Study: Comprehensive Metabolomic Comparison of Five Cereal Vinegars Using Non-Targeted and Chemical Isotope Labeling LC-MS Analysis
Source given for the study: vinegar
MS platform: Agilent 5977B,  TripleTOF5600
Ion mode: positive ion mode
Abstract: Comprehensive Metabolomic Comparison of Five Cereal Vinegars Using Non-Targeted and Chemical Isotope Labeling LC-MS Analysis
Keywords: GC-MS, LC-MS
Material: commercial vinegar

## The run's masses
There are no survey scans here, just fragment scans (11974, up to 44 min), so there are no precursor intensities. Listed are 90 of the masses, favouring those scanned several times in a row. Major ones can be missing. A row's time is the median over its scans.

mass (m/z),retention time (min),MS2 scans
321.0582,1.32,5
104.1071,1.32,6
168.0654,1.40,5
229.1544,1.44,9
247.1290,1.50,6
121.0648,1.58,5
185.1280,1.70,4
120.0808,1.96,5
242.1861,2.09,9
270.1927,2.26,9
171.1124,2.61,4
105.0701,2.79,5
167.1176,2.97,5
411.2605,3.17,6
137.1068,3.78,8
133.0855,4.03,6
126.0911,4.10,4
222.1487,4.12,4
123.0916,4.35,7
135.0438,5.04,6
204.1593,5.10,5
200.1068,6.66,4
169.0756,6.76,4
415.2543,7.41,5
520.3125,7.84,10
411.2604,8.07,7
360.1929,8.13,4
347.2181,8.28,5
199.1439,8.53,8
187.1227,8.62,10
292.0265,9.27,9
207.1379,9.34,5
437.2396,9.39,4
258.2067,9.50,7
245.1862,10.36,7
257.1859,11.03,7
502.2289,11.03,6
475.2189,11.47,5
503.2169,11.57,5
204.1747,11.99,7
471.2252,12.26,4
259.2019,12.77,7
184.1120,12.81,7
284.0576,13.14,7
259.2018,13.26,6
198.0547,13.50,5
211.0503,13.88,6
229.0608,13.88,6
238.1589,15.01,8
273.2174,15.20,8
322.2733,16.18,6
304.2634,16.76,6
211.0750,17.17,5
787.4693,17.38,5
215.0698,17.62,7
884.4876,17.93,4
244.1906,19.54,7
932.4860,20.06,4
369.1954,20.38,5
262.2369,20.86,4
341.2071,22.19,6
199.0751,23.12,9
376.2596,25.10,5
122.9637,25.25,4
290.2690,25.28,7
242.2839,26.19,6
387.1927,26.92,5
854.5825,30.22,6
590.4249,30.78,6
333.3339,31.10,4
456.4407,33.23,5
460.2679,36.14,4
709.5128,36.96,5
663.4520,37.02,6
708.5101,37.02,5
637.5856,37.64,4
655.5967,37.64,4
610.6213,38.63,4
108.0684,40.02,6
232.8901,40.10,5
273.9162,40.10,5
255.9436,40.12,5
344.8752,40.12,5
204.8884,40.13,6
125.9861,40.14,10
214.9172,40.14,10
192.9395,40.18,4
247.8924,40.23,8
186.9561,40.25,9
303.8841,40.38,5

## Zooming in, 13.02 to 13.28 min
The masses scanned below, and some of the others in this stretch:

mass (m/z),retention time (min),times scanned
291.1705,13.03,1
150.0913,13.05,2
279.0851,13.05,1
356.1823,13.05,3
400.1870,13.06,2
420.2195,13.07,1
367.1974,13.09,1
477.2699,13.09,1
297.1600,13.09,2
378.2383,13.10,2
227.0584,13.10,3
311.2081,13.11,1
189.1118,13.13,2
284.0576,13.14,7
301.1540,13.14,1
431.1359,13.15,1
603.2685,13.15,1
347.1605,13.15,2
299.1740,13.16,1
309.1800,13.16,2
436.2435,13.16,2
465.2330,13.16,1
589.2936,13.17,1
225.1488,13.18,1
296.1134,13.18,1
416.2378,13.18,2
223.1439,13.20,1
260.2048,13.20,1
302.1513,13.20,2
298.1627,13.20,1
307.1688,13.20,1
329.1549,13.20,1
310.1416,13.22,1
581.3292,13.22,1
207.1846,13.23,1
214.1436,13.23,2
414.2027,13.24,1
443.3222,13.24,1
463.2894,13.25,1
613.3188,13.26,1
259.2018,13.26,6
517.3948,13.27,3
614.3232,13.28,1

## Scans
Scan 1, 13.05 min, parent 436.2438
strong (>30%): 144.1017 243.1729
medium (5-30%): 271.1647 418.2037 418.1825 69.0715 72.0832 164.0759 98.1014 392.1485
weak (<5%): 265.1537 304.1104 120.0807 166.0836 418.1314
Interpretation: Ion formula probably C22H34N3O6+.
Annotated peaks: 120.0807: C8H10N+; 144.1017: C7H14NO2+; 243.1729: C15H21N3+•; 265.1537: C14H21N2O3+ loss of C8H13NO3; 271.1647: C13H23N2O4+ loss of C9H11NO2

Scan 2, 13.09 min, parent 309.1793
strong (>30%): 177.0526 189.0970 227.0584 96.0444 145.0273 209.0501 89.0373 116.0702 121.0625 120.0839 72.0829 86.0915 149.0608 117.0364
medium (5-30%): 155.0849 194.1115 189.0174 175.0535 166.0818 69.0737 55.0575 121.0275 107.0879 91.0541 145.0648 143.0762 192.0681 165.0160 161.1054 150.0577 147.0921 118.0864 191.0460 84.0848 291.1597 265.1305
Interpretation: Fragments with one fitting formula: 118.0864 C5H12NO2+, 116.0702 C5H10NO2+, 91.0541 C7H7+. Formula: undetermined. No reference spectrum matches.

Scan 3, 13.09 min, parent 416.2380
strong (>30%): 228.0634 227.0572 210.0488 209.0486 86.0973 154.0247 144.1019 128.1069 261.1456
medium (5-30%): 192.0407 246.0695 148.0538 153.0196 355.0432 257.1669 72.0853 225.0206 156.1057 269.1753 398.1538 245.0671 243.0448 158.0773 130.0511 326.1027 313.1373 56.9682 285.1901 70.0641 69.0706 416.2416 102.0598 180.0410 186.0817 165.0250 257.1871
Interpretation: Fragments with one fitting formula: 86.0973 C5H12N+, 70.0641 C4H8N+, 69.0706 C5H9+. Formula: undetermined. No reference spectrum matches.

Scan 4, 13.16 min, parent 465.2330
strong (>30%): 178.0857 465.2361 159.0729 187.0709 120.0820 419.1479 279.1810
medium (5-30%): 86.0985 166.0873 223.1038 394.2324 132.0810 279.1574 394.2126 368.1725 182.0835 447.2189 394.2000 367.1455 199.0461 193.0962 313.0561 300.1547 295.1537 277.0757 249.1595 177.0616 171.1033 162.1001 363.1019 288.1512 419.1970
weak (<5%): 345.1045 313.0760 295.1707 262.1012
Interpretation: Ion formula probably C22H33N4O7+.
Annotated peaks: 120.0820: C8H10N+; 132.0810: C9H10N+; 166.0873: C9H12NO2+; 177.0616: C4H9N4O4+; 178.0857: C10H12NO2+; 182.0835: C12H10N2+•; 187.0709: C7H11N2O4+; 193.0962: C10H13N2O2+; 199.0461: C6H7N4O4+; 223.1038: C6H15N4O5+; 249.1595: C14H21N2O2+; 295.1537: C16H23O5+ loss of C6H10N4O2; 295.1707: C20H23O2+ loss of C2H10N4O5; 300.1547: C13H22N3O5+ loss of C9H11NO2; 368.1725: C18H26NO7+ loss of C4H7N3; 394.2126: C20H30N2O6+•; 394.2324: C20H32N3O5+ loss of C2HNO2; 465.2361: C22H33N4O7+ precursor

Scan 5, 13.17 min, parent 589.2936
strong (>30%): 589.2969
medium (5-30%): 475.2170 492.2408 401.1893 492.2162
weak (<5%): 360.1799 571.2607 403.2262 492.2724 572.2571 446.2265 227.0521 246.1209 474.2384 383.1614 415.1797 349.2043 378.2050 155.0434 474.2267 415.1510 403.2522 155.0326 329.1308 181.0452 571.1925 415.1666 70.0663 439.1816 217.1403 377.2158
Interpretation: Likely formula C26H42N6O8 ([M+Na]+, ion C26H42N6NaO8+). Likely class: Polypeptides. Another ion of the same compound would help confirm this.
Annotated peaks: 70.0663: C4H8N+; 155.0434: C4H8N2NaO3+; 217.1403: C7H17N6O2+; 415.1797: C15H28N4NaO8+ loss of C11H14N2; 474.2267: C24H32N3O7+; 474.2384: C23H32N5O6+; 492.2408: C21H35N5NaO7+ loss of C5H7NO; 492.2724: C25H38N3O7+ loss of CH4N3NaO; 589.2969: C26H42N6NaO8+ precursor

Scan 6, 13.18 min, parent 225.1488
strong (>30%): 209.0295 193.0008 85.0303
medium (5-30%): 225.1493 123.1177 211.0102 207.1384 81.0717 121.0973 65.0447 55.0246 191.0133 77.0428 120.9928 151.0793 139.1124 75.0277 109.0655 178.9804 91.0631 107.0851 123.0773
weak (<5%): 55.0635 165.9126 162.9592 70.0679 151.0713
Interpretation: Ion formula probably C13H21O3+. Some main peaks are unassigned, so the spectrum may be mixed.

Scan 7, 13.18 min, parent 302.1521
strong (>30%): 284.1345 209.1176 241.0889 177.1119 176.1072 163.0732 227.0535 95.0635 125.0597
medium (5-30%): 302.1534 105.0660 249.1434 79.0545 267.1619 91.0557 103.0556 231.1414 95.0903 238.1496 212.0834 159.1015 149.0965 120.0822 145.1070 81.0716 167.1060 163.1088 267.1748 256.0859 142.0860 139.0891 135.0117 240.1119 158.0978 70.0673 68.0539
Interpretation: Ion formula probably C21H20NO+. Another ion of the same compound would help confirm this. Some main peaks are unassigned, so the spectrum may be mixed.

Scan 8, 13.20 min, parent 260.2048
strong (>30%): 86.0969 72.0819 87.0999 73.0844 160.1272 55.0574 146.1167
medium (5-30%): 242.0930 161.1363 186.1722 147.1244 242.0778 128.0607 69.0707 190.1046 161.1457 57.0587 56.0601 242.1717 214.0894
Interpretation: Composition C13H27N2O3+; not identified further. The selected precursor is its M+1 isotope peak.

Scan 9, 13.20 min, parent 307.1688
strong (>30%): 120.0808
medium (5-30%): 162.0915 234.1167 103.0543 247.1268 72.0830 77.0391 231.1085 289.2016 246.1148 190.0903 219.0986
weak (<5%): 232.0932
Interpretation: Fragments with one fitting formula: 120.0808 C8H10N+, 103.0543 C8H7+, 77.0391 C6H5+. Formula: undetermined. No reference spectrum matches.

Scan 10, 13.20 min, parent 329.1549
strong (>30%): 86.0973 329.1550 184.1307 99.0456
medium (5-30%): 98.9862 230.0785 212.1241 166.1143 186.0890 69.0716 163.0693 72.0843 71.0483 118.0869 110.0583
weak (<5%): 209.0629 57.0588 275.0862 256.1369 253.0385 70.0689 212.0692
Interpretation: Fragments with one fitting formula: 118.0869 C5H12NO2+, 86.0973 C5H12N+. Formula: undetermined. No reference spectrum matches.

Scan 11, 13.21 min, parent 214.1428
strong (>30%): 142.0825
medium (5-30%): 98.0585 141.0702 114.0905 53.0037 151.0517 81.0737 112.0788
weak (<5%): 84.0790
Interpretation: Ion formula probably C11H20NO3+. Some main peaks are unassigned, so the spectrum may be mixed.

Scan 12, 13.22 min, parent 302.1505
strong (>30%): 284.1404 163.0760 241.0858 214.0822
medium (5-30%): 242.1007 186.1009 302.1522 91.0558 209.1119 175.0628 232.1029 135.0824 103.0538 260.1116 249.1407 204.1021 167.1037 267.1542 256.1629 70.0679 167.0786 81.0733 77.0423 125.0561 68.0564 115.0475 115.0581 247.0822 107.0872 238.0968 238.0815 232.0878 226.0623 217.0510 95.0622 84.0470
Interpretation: Ion formula probably C16H20N3O3+.
Annotated peaks: 103.0538: C8H7+ loss of C8H13N3O3; 163.0760: C10H11O2+ loss of C6H9N3O; 175.0628: C10H9NO2+•; 204.1021: C12H14NO2+ loss of C4H6N2O; 232.0878: C15H10N3+; 238.0968: C14H12N3O+; 241.0858: C15H13O3+ loss of CH7N3; 284.1404: C16H18N3O2+ loss of H2O; 302.1522: C16H20N3O3+ precursor

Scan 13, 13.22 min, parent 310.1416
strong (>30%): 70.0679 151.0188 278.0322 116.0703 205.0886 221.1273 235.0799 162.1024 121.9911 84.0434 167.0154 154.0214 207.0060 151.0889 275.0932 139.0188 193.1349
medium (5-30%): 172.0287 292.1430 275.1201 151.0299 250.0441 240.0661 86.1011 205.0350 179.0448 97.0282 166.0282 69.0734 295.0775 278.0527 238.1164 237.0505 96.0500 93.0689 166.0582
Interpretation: Fragments with one fitting formula: 162.1024 C9H12N3+, 116.0703 C5H10NO2+. Formula: undetermined. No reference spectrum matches.

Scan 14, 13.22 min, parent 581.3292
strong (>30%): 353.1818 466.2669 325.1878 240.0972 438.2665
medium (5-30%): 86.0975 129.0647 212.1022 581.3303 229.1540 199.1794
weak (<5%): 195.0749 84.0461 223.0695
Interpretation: Likely formula C27H44N6O8 ([M+H]+, ion C27H45N6O8+). Likely class: Polypeptides.
Annotated peaks: 86.0975: C5H12N+; 229.1540: C11H21N2O3+; 240.0972: C10H14N3O4+; 353.1818: C16H25N4O5+; 466.2669: C22H36N5O6+ loss of C5H9NO2; 581.3303: C27H45N6O8+ precursor

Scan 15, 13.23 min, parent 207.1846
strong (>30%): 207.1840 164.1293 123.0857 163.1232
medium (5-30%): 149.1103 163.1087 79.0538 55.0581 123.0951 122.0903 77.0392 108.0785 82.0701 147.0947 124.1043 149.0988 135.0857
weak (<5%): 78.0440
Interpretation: Fragments with one fitting formula: 163.1232 C10H15N2+, 79.0538 C6H7+, 77.0392 C6H5+. Formula: undetermined. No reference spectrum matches.

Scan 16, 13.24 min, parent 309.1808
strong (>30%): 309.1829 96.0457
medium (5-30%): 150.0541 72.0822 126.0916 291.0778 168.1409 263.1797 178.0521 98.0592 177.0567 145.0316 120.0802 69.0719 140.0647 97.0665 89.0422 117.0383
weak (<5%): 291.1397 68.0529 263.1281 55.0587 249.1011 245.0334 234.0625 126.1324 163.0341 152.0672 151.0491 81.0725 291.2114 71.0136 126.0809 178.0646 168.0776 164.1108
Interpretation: Likely formula C16H24N2O4 ([M+H]+, ion C16H25N2O4+).

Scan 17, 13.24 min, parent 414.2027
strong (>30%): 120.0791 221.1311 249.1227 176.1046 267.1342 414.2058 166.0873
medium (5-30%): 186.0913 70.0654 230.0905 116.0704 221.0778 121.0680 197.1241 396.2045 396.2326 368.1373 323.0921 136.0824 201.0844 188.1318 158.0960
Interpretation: Likely Phe-Thr-Phe, CC(O)C(NC(=O)C(N)Cc1ccccc1)C(=O)NC(Cc1ccccc1)C(=O)O or a close isomer (C22H27N3O5, [M+H]+).
Annotated peaks: 70.0654: C4H8N+; 116.0704: C5H10NO2+; 158.0960: C11H12N+; 166.0873: C9H12NO2+; 186.0913: C12H12NO+; 230.0905: C9H14N2O5+•; 249.1227: C13H17N2O3+ loss of C9H11NO2; 267.1342: C13H19N2O4+ loss of C9H9NO; 368.1373: C20H20N2O5+•; 414.2058: C22H28N3O5+ precursor

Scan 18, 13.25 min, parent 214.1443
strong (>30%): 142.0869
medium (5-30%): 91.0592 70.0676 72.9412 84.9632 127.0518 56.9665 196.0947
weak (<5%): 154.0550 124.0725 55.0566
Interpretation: Ion formula probably C11H20NO3+.
Annotated peaks: 142.0869: C7H12NO2+ loss of C4H8O

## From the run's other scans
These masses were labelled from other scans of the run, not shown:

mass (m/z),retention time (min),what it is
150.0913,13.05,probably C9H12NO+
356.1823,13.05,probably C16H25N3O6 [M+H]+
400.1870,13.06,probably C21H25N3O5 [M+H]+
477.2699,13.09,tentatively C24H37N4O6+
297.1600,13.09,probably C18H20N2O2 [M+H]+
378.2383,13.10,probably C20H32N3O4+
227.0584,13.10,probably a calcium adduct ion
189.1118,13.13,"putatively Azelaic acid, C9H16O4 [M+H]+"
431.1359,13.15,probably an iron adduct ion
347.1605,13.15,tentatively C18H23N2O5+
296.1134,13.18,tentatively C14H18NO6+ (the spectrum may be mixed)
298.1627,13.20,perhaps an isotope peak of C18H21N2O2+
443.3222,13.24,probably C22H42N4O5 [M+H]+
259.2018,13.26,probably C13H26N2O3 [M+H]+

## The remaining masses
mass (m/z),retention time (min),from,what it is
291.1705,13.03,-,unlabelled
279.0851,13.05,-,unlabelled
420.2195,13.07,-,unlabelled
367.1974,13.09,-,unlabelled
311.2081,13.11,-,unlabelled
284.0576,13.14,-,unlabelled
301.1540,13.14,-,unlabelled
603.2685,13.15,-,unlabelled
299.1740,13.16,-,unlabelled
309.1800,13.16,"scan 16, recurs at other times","probably C16H24N2O4 [M+H]+ (perhaps background, or a peak's tail)"
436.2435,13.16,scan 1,tentatively C22H34N3O6+
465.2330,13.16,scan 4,tentatively C22H33N4O7+
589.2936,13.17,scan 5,probably C26H42N6O8 [M+Na]+
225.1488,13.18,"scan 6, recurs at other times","tentatively C13H21O3+ (the spectrum may be mixed) (perhaps background, or a peak's tail)"
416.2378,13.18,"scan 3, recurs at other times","unlabelled (perhaps background, or a peak's tail)"
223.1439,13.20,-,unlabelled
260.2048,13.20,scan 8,perhaps an isotope peak of C13H27N2O3+
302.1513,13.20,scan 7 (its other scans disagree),tentatively C21H20NO+ (the spectrum may be mixed)
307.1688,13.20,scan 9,unlabelled
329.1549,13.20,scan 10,unlabelled
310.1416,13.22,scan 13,unlabelled
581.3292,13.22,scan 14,probably C27H44N6O8 [M+H]+
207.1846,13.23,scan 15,unlabelled
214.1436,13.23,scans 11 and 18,tentatively C11H20NO3+ (the spectrum may be mixed)
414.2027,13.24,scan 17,"likely Phe-Thr-Phe or an isomer, C22H27N3O5 [M+H]+"
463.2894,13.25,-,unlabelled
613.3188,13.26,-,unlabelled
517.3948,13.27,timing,probably [2M+H]+ of the molecule that gives 259.2018 (C13H26N2O3)
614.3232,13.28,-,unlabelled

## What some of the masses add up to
- At 13.26 min, 2 masses probably come from one molecule, C13H26N2O3: 259.2018 [M+H]+ and 517.3948 [2M+H]+.